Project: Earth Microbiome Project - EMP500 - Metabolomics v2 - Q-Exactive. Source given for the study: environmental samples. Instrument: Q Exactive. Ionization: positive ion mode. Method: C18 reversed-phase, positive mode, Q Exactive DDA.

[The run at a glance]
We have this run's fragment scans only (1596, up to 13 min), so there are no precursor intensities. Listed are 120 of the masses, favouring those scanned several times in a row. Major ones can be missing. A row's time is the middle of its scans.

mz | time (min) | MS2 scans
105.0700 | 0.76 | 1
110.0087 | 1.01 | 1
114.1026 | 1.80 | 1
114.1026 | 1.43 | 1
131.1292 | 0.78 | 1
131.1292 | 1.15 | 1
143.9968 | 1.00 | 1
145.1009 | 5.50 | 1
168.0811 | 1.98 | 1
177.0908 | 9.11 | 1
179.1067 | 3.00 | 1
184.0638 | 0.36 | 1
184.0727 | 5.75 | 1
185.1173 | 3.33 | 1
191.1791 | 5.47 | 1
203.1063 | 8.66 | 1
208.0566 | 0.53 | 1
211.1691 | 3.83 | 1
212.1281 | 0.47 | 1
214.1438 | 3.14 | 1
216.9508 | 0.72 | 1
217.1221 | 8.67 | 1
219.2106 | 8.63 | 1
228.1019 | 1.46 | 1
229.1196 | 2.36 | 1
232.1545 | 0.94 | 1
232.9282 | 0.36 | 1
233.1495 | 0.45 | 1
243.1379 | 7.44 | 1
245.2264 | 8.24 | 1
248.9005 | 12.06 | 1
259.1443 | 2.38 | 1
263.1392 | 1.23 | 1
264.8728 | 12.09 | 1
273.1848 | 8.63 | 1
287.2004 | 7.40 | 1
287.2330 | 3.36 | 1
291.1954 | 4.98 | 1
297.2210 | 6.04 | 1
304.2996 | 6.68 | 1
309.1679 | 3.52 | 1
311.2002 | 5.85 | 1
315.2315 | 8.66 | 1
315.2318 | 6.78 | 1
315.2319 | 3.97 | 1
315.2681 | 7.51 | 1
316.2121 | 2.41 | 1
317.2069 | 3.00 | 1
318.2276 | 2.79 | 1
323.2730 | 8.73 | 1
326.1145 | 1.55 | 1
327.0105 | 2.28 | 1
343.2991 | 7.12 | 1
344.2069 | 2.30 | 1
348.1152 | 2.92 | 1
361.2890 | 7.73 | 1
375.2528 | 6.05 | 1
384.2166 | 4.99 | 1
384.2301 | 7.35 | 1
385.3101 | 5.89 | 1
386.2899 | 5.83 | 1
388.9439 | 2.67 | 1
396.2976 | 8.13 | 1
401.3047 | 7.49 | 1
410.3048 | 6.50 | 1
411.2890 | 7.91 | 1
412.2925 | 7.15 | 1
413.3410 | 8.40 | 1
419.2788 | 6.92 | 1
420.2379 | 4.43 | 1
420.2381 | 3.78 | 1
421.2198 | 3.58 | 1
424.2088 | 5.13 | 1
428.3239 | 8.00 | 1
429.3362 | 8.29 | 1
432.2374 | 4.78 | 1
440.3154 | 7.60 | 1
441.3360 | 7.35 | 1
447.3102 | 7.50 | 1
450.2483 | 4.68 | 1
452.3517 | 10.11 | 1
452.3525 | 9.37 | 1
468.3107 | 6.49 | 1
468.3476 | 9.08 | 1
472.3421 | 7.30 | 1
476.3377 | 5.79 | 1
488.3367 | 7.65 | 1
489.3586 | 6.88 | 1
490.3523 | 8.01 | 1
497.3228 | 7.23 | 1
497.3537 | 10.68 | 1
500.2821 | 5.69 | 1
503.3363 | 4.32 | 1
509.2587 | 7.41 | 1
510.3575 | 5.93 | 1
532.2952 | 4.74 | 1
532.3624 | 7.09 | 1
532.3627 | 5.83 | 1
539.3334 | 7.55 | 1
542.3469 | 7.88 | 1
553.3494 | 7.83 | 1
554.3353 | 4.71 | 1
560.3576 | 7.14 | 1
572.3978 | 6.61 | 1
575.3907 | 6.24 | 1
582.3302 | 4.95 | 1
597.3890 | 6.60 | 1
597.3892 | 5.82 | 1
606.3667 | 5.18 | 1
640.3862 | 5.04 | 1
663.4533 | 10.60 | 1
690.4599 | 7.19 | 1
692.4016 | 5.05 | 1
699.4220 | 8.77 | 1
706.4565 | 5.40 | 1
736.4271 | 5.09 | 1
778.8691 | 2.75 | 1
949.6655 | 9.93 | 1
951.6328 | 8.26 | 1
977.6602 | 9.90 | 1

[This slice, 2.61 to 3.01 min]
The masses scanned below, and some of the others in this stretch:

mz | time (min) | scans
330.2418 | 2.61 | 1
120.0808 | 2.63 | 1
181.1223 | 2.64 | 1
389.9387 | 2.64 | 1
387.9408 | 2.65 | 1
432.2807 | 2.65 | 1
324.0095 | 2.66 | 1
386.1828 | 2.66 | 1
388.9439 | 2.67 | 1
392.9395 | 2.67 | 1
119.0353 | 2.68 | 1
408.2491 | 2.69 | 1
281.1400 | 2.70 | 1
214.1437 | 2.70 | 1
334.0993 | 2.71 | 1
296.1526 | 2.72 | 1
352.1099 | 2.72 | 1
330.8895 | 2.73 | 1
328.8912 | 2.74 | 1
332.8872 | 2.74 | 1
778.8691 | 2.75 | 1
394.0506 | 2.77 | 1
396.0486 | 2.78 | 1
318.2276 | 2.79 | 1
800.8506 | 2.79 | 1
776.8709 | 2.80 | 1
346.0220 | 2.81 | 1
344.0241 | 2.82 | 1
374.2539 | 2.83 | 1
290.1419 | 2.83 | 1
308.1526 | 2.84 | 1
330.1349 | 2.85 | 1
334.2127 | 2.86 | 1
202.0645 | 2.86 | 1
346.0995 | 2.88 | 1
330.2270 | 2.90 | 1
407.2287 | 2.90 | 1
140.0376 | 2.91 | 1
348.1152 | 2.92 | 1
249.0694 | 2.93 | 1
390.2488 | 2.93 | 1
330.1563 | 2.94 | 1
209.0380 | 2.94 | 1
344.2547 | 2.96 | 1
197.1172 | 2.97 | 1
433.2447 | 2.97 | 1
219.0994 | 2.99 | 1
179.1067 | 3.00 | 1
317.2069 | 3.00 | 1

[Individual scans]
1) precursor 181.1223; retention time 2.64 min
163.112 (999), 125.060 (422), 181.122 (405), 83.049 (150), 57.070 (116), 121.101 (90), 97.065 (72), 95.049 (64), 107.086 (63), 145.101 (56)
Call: Ion C11H17O2+, likely [M+H]+ of C11H16O2; structure open. Estimated probability 0.95.
Fragment ions:
- 57.070 C4H9+
- 83.049 C5H7O+ (C6H10O lost)
- 95.049 C6H7O+ (C5H10O lost)
- 97.065 C6H9O+ (C5H8O lost)
- 107.086 C8H11+ (C3H6O2 lost)
- 125.060 C7H9O2+ (C4H8 lost)
- 145.101 C11H13+ (2 H2O lost)
- 163.112 C11H15O+ (H2O lost)
- 181.122 C11H17O2+ precursor
Chance of each structure for C11H16O2 [M+H]+:
- 3-methyl-1-(7-oxabicyclo[2.2.1]heptan-2-yl)but-2-en-1-one, CC(C)=CC(=O)C1CC2CCC1O2, p=0.09
- 2,2-dimethyl-5,6,7,8-tetrahydro-3H-chromen-4-one, CC1(C)CC(=O)C2=C(CCCC2)O1, p=0.06
- CC(C)=CC(=O)CC1CCCC1=O (in silico), p=0.03
- not listed, p=0.82

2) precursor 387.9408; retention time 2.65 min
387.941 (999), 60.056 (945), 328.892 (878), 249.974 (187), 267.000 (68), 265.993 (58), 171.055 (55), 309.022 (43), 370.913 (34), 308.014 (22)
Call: Ion C11H12Br2N5O+, likely [M+H]+ of C11H11Br2N5O; structure open. Estimated probability 0.97. Class: Carboxylic acids and derivatives.
Fragment ions:
- 171.055 C10H7N2O+
- 249.974 C10H7BrN2O+•
- 265.993 C10H9BrN3O+
- 328.892 C10H7Br2N2O+ (CH5N3 lost)
- 387.941 C11H12Br2N5O+ precursor
Chance of each structure for C11H11Br2N5O [M+H]+:
- cylindradine A, NC1=NC2c3[nH]c(Br)c(Br)c3C(=O)N3CCCC23N1, p=0.17
- Dibromoisophakellin, N=C1NC2c3c([nH]c(Br)c3Br)C(=O)N3CCCC23N1, p=0.13
- Dibromophakellin - CASMI2016 Category 1 - Challenge 6, NC1=NC2n3c(cc(Br)c3Br)C(=O)N3CCCC23N1, p=0.06
- not listed, p=0.64

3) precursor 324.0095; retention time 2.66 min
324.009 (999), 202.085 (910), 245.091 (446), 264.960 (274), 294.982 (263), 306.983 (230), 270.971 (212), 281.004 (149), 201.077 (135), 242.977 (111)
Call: Ion C11H11BrN5O2+, likely [M+H]+ of C11H10BrN5O2; structure open. Estimated probability 0.98. Class: Pyrroloazepines.
Fragment ions:
- 201.077 C10H9N4O+
- 202.085 C10H10N4O+•
- 242.977 C8H8BrN2O2+ (C3H3N3 lost)
- 245.091 C11H11N5O2+•
- 264.960 C10H6BrN2O2+ (CH5N3 lost)
- 270.971 C7H6BrN5O2+•
- 281.004 C10H10BrN4O+ (HNCO lost)
- 294.982 C10H8BrN4O2+ (CH3N lost)
- 306.983 C11H8BrN4O2+ (NH3 lost)
- 324.009 C11H11BrN5O2+ precursor

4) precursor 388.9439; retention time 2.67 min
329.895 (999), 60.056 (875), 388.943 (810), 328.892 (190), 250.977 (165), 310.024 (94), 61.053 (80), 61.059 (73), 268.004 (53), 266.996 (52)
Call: The ion is C11H12Br2N5O+. The selected precursor is its M+1 isotope peak.

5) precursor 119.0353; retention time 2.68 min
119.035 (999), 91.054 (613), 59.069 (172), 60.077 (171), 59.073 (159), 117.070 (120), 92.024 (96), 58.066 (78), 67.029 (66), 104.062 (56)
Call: Best ion formula, uncertain: C5H3N4+. Another ion of the same compound would help confirm this.

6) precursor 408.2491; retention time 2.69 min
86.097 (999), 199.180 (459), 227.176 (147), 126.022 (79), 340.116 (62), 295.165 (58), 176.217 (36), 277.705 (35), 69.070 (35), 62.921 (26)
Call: Tentatively Ile-Ile-Tyr, CCC(C)C(N)C(=O)NC(C(=O)NC(Cc1ccc(O)cc1)C(=O)O)C(C)CC or a related isomer (C21H33N3O5, [M+H]+). Estimated probability 0.53. Class: Polypeptides.
Fragment ions:
- 86.097 C5H12N+
- 199.180 C11H23N2O+
- 227.176 C12H23N2O2+
- 295.165 C15H23N2O4+
Chance of each structure for C21H33N3O5 [M+H]+:
- Ile-Ile-Tyr, CCC(C)C(N)C(=O)NC(C(=O)NC(Cc1ccc(O)cc1)C(=O)O)C(C)CC, p=0.14
- Ile-Leu-Tyr, CCC(C)C(N)C(=O)NC(CC(C)C)C(=O)NC(Cc1ccc(O)cc1)C(=O)O, p=0.08
- Leu-Leu-Tyr, CC(C)CC(N)C(=O)NC(CC(C)C)C(=O)NC(Cc1ccc(O)cc1)C(=O)O, p=0.06
- Leu-Ile-Tyr, CCC(C)C(NC(=O)C(N)CC(C)C)C(=O)NC(Cc1ccc(O)cc1)C(=O)O, p=0.06
- not listed, p=0.66

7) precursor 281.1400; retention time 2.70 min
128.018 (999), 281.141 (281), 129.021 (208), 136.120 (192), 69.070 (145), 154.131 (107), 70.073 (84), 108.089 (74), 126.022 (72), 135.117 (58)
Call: Small ions: 69.070 C5H9+.

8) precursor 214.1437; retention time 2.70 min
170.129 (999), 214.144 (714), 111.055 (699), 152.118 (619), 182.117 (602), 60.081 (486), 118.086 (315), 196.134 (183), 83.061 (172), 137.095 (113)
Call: The ion is C11H20NO3+.

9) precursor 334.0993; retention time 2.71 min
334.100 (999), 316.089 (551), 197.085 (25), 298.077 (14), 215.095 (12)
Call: Neutral losses: H2O to 316.089. Formula candidates: C16H14F2N3O3+, score 0.11.

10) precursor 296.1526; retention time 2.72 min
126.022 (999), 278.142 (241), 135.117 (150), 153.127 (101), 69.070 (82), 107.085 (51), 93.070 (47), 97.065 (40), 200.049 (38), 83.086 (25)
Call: Ion C12H26NO5S+, likely [M+H]+ of C12H25NO5S; structure open. Estimated probability 0.98. Class: Fatty Acyls.
Fragment ions:
- 69.070 C5H9+
- 93.070 C7H9+
- 107.085 C8H11+
- 126.022 C2H8NO3S+
- 153.127 C10H17O+
- 278.142 C12H24NO4S+ (H2O lost)

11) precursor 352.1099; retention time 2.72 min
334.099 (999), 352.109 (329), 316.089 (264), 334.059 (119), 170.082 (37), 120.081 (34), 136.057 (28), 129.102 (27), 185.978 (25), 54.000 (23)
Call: Neutral losses: H2O to 334.099, 2 H2O to 316.089. Formula candidates: C16H16F2N3O4+, score 0.09.

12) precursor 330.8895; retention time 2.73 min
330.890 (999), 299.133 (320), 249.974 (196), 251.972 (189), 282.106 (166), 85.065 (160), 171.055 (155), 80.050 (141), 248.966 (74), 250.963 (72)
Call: Reads as inorganic or metal-containing ion. A better scan would help confirm this. Estimated probability 0.78.

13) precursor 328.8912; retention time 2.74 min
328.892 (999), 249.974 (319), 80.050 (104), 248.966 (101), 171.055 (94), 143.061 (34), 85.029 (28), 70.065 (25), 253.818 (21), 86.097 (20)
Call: Small ions: 86.097 C5H12N+, 85.029 C4H5O2+, 80.050 C5H6N+, 70.065 C4H8N+.

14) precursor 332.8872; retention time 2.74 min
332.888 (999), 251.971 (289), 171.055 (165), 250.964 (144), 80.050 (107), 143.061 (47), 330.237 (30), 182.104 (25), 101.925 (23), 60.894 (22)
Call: Reads as inorganic or metal-containing ion. A better scan would help confirm this. Estimated probability 0.58.

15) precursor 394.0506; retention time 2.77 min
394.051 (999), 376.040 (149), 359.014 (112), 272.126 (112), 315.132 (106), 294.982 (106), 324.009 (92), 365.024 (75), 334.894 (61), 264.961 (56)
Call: Best ion formula, uncertain: C15H17BrN5O3+. Estimated probability 0.69.
Fragment ions:
- 264.961 C10H6BrN2O2+
- 272.126 C14H16N4O2+•
- 294.982 C10H8BrN4O2+ (C5H9NO lost)
- 315.132 C15H17N5O3+•
- 324.009 C11H11BrN5O2+ (C4H6O lost)
- 359.014 C15H12BrN4O2+ (H2O + NH3 lost)
- 365.024 C14H14BrN4O3+ (CH3N lost)
- 376.040 C15H15BrN5O2+ (H2O lost)
- 394.051 C15H17BrN5O3+ precursor

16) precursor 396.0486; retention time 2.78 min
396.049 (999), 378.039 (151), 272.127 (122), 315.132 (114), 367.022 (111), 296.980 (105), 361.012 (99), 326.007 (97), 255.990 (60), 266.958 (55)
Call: Neutral losses: H2O to 378.039, H2O + NH3 to 361.012.

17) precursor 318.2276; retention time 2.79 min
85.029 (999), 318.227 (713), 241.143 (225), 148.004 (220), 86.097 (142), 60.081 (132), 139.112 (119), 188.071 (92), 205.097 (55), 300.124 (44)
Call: Fragments are those of a acylcarnitine. Mass fits CAR 9:0;O, C16H31NO5, as [M+H]+. Only the carbons, unsaturation and extra oxygens of the chain are known.
Fragment ions:
- 60.081 C3H10N+
- 85.029 C4H5O2+
- 86.097 C5H12N+
- 139.112 C9H15O+
- 241.143 C13H21O4+
- 318.227 C16H32NO5+ precursor

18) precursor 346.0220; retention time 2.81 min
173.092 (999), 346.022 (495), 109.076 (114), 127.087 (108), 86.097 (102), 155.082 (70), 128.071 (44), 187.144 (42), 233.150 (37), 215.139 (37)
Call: Small ions: 127.087 C6H11N2O+, 109.076 C6H9N2+, 86.097 C5H12N+.

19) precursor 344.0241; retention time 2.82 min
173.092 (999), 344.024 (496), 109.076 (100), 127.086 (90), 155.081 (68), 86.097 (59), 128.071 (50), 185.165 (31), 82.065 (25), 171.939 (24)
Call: Tentatively manzacidin A, CC1(COC(=O)c2cc(Br)c[nH]2)CC(C(=O)O)N=CN1 (C12H14BrN3O4, [M+H]+). Estimated probability 0.66.
Fragment ions:
- 86.097 C5H12N+
- 109.076 C6H9N2+
- 127.086 C6H11N2O+
- 128.071 C6H10NO2+
- 155.081 C7H11N2O2+
- 173.092 C7H13N2O3+
- 344.024 C12H15BrN3O4+ precursor
Chance of each structure for C12H14BrN3O4 [M+H]+:
- manzacidin A, CC1(COC(=O)c2cc(Br)c[nH]2)CC(C(=O)O)N=CN1, p=0.66
- CC1(COC(=O)c2ccc(Br)[nH]2)CC(C(=O)O)N=CN1, p=0.04
- not listed, p=0.30

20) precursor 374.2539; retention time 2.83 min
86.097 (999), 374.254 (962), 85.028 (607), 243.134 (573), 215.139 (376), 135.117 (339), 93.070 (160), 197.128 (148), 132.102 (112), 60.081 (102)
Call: acylcarnitine; CAR 12:1;O2; C19H35NO6; [M+H]+. The places of the oxygens and of any double bond are not determined.
Fragment ions:
- 60.081 C3H10N+
- 85.028 C4H5O2+
- 86.097 C5H12N+
- 93.070 C7H9+
- 132.102 C6H14NO2+
- 374.254 C19H36NO6+ precursor

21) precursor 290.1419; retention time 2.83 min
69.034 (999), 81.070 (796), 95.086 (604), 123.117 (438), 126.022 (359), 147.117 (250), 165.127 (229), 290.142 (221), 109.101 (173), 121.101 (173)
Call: Ion C13H24NO4S+, likely [M+H]+ of C13H23NO4S; structure open. Estimated probability 0.85.
Fragment ions:
- 69.034 C4H5O+
- 81.070 C6H9+
- 95.086 C7H11+
- 109.101 C8H13+
- 126.022 C2H8NO3S+
- 147.117 C11H15+
- 165.127 C11H17O+
- 290.142 C13H24NO4S+ precursor

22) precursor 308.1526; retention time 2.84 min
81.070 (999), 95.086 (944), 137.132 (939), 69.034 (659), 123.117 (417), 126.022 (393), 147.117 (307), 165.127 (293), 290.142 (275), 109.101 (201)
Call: Tentatively the lipid FA 11:1;O amide of taurine (C13H25NO5S, [M+H]+). Estimated probability 0.53.
Fragment ions:
- 69.034 C4H5O+
- 81.070 C6H9+
- 95.086 C7H11+
- 109.101 C8H13+
- 126.022 C2H8NO3S+
- 137.132 C10H17+
- 147.117 C11H15+
- 165.127 C11H17O+
- 290.142 C13H24NO4S+ (H2O lost)

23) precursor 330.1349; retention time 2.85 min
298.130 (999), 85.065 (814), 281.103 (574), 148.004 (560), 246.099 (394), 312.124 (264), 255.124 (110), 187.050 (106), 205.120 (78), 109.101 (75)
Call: Elutes with scan 22, and the two masses fit one molecule, C13H25NO5S, as [M+H]+ there and [M+Na]+ here. That would make the ion C13H25NNaO5S+.

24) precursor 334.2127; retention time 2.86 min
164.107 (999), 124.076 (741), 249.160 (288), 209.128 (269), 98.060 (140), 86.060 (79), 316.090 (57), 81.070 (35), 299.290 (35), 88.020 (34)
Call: Ion C18H28N3O3+, likely [M+H]+ of C18H27N3O3; structure open. Estimated probability 0.92.
Fragment ions:
- 86.060 C4H8NO+
- 98.060 C5H8NO+
- 124.076 C7H10NO+
- 164.107 C10H14NO+
- 209.128 C11H17N2O2+
- 249.160 C14H21N2O2+ (C4H7NO lost)
Chance of each structure for C18H27N3O3 [M+H]+:
- O=C1CCCN1C=CCC(CCN1CCCC1=O)N1CCCC1=O (in silico), p=0.07
- O=C1CCCN1C1CC(N2CCCC2=O)CC(N2CCCC2=O)C1 (in silico), p=0.03
- not listed, p=0.90

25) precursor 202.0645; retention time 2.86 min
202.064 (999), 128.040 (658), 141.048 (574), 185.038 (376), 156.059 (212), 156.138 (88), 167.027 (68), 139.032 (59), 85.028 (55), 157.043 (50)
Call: Tentatively Ovothiol A, Cn1cnc(S)c1CC(N)C(=O)O (C7H11N3O2S, [M+H]+). Estimated probability 0.54. Class: Carboxylic acids and derivatives.
Fragment ions:
- 85.028 C4H5O2+
- 139.032 C6H7N2S+ (CH5NO2 lost)
- 141.048 C6H9N2S+ (CH3NO2 lost)
- 156.059 C6H10N3S+ (CH2O2 lost)
- 157.043 C6H9N2OS+ (CH3NO lost)
- 167.027 C7H7N2OS+ (H2O + NH3 lost)
- 185.038 C7H9N2O2S+ (NH3 lost)
- 202.064 C7H12N3O2S+ precursor
Chance of each structure for C7H11N3O2S [M+H]+:
- Ovothiol A, Cn1cnc(S)c1CC(N)C(=O)O, p=0.54
- Cn1cnc(CC(N)C(=O)O)c1S, p=0.09
- Cn1c(CC(N)C(=O)O)c[nH]c1=S, p=0.05
- not listed, p=0.32

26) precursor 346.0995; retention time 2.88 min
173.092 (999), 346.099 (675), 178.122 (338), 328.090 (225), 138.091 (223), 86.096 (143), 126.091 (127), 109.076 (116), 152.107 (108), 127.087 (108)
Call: Neutral losses: H2O to 328.090. Formula candidates: C11H16N5O8+, score 0.84. The first would be C11H15N5O8 as [M+H]+. If C11H16N5O8+: assigned product ions: 328.090 C11H14N5O7+, 173.092 C7H13N2O3+, 152.107 C9H14NO+, 138.091 C8H12NO+, 127.087 C6H11N2O+, 126.091 C7H12NO+, 109.076 C6H9N2+, 86.096 C5H12N+.

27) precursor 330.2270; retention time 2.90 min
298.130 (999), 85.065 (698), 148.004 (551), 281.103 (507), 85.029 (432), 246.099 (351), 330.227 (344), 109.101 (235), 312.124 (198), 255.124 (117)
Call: [M+H]+ of CAR 10:1;O, C17H31NO5 (rule-based lipid annotation).
Fragment ions:
- 85.029 C4H5O2+
- 85.065 C5H9O+
- 109.101 C8H13+
- 330.227 C17H32NO5+ precursor

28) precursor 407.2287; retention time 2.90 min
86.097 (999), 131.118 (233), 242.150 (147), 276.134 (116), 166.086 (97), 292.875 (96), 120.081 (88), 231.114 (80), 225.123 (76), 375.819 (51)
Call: Tentatively Leu-Gln-Phe, CC(C)CC(N)C(=O)NC(CCC(N)=O)C(=O)NC(Cc1ccccc1)C(=O)O or a related isomer (C20H30N4O5, [M+H]+). Estimated probability 0.51. Class: Polypeptides.
Fragment ions:
- 86.097 C5H12N+
- 120.081 C8H10N+
- 131.118 C6H15N2O+
- 166.086 C9H12NO2+
- 225.123 C11H17N2O3+
- 242.150 C11H20N3O3+
- 276.134 C14H18N3O3+

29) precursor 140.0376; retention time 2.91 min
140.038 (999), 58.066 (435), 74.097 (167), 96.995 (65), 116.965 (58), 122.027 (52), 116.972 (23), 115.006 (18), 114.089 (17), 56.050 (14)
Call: Likely N-Methyltaurine, CNCCS(=O)(=O)O (C3H9NO3S, [M+H]+). Estimated probability 0.77. Class: Organic sulfonic acids and derivatives.
Fragment ions:
- 58.066 C3H8N+ (H2O3S lost)
- 96.995 CH5O3S+ (C2H5N lost)
- 122.027 C3H8NO2S+ (H2O lost)
- 140.038 C3H10NO3S+ precursor
Chance of each structure for C3H9NO3S [M+H]+:
- N-Methyltaurine, CNCCS(=O)(=O)O, p=0.77
- not listed, p=0.23

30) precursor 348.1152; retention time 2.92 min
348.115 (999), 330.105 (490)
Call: Best ion formula, uncertain: C17H16F2N3O3+. Estimated probability 0.55.
Fragment ions:
- 330.105 C17H14F2N3O2+ (H2O lost)
- 348.115 C17H16F2N3O3+ precursor

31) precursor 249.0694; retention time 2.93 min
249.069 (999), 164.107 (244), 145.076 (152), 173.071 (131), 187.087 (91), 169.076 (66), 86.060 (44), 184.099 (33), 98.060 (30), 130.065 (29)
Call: Ion C12H13N2O2S+, likely [M+H]+ of C12H12N2O2S; structure open. A better scan would help confirm this. Estimated probability 0.75.
Fragment ions:
- 86.060 C4H8NO+
- 98.060 C5H8NO+
- 130.065 C9H8N+
- 145.076 C9H9N2+
- 169.076 C11H9N2+ (CH4O2S lost)
- 173.071 C10H9N2O+ (C2H4OS lost)
- 184.099 C12H12N2+•
- 187.087 C11H11N2O+ (CH2OS lost)
- 249.069 C12H13N2O2S+ precursor

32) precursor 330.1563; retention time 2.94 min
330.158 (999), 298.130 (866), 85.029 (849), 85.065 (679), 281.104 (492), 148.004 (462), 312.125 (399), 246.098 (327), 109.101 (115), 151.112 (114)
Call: Neutral losses: CH4O to 298.130. Small ions: 151.112 C10H15O+, 109.101 C8H13+, 85.065 C5H9O+, 85.029 C4H5O2+.

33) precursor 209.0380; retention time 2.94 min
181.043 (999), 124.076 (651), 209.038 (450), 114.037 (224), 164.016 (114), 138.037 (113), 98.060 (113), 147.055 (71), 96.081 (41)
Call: Neutral losses: CO to 181.043, CH3NO to 164.016.

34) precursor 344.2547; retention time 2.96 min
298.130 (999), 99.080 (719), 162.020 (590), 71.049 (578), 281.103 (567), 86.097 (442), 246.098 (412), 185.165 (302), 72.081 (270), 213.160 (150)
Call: The ion is C17H34N3O4+. A better scan would help confirm this.

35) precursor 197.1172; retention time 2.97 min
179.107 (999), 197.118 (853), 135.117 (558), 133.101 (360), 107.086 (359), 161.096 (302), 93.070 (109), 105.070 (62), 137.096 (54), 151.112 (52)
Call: C11H16O3, seen as [M+H]+. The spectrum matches Loliolide, CC1(C)CC(O)CC2(C)OC(=O)C=C12 (MSI level 2). Class: Benzofurans.
Fragment ions:
- 93.070 C7H9+
- 105.070 C8H9+ (C3H8O3 lost)
- 107.086 C8H11+ (C3H6O3 lost)
- 137.096 C9H13O+ (C2H4O2 lost)
- 151.112 C10H15O+ (CH2O2 lost)
- 161.096 C11H13O+ (2 H2O lost)
- 179.107 C11H15O2+ (H2O lost)
- 197.118 C11H17O3+ precursor

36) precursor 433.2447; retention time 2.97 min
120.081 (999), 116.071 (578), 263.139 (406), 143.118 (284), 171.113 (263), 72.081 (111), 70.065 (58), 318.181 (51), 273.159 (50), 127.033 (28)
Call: Ion C22H33N4O5+, likely [M+H]+ of C22H32N4O5; structure open. Estimated probability 0.98. Class: Polypeptides.
Fragment ions:
- 70.065 C4H8N+
- 72.081 C4H10N+
- 116.071 C5H10NO2+
- 120.081 C8H10N+
- 143.118 C7H15N2O+
- 171.113 C8H15N2O2+
- 263.139 C14H19N2O3+
- 273.159 C16H21N2O2+
- 318.181 C17H24N3O3+
Chance of each structure for C22H32N4O5 [M+H]+:
- CC(N)C(=O)NC(C(=O)NC(Cc1ccccc1)C(=O)N1CCCC1C(=O)O)C(C)C (in silico), p=0.14
- not listed, p=0.86

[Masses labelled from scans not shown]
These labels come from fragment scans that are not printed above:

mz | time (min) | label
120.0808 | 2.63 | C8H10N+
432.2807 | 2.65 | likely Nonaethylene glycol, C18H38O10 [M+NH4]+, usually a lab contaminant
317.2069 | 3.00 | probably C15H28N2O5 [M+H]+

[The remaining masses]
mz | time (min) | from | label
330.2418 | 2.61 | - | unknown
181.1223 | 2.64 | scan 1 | probably C11H16O2 [M+H]+
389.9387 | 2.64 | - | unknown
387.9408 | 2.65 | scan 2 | probably C11H11Br2N5O [M+H]+
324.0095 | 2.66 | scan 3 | probably C11H10BrN5O2 [M+H]+
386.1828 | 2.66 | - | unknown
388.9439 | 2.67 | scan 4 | perhaps an isotope peak of C11H12Br2N5O+
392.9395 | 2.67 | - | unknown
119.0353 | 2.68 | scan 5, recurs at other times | tentatively C5H3N4+ (perhaps background, or a peak's tail)
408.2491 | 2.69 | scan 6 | tentatively Ile-Ile-Tyr or an isomer, C21H33N3O5 [M+H]+
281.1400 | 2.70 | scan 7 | unknown
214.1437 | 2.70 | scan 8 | probably C11H20NO3+
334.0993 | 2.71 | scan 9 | unknown
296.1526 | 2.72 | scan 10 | probably C12H25NO5S [M+H]+
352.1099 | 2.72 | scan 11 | unknown
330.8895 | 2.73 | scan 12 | probably an inorganic or metal-containing ion
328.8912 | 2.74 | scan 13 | unknown
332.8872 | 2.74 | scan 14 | probably an inorganic or metal-containing ion
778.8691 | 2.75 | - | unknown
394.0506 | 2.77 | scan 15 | tentatively C15H17BrN5O3+
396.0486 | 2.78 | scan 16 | unknown
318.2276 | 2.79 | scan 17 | CAR 9:0;O, C16H31NO5 [M+H]+
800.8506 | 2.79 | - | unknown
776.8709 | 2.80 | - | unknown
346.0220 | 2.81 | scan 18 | unknown
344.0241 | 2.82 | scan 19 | tentatively manzacidin A, C12H14BrN3O4 [M+H]+
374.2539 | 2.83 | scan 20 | CAR 12:1;O2, C19H35NO6 [M+H]+
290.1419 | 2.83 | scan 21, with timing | probably [M+H-H2O]+ of the molecule that gives 308.1526 (tentatively FA 11:1;O amide of taurine)
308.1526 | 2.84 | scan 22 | tentatively FA 11:1;O amide of taurine, C13H25NO5S [M+H]+
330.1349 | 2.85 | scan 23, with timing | probably [M+Na]+ of the molecule that gives 308.1526 (tentatively FA 11:1;O amide of taurine)
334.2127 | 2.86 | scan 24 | probably C18H27N3O3 [M+H]+
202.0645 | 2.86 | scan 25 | tentatively Ovothiol A, C7H11N3O2S [M+H]+
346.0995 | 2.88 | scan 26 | unknown
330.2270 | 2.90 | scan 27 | CAR 10:1;O, C17H31NO5 [M+H]+
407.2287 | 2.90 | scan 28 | tentatively Leu-Gln-Phe or an isomer, C20H30N4O5 [M+H]+
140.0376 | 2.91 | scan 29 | likely N-Methyltaurine, C3H9NO3S [M+H]+
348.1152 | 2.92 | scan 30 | tentatively C17H16F2N3O3+
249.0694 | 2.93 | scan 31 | probably C12H12N2O2S [M+H]+
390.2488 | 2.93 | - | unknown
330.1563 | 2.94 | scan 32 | unknown
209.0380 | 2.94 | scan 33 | unknown
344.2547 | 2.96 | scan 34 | probably C17H34N3O4+
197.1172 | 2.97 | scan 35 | putatively Loliolide, C11H16O3 [M+H]+
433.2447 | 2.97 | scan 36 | probably C22H32N4O5 [M+H]+
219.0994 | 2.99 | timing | probably [M+Na]+ of the molecule that gives 197.1172 (putatively Loliolide)
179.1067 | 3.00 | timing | probably [M+H-H2O]+ of the molecule that gives 197.1172 (putatively Loliolide)

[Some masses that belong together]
- At 2.84 min, 3 masses probably come from one molecule, tentatively FA 11:1;O amide of taurine (C13H25NO5S): 308.1526 [M+H]+, 330.1349 [M+Na]+ and 290.1419 [M+H-H2O]+.
- At 2.97 min, 3 masses probably come from one molecule, putatively Loliolide (C11H16O3): 197.1172 [M+H]+, 219.0994 [M+Na]+ and 179.1067 [M+H-H2O]+.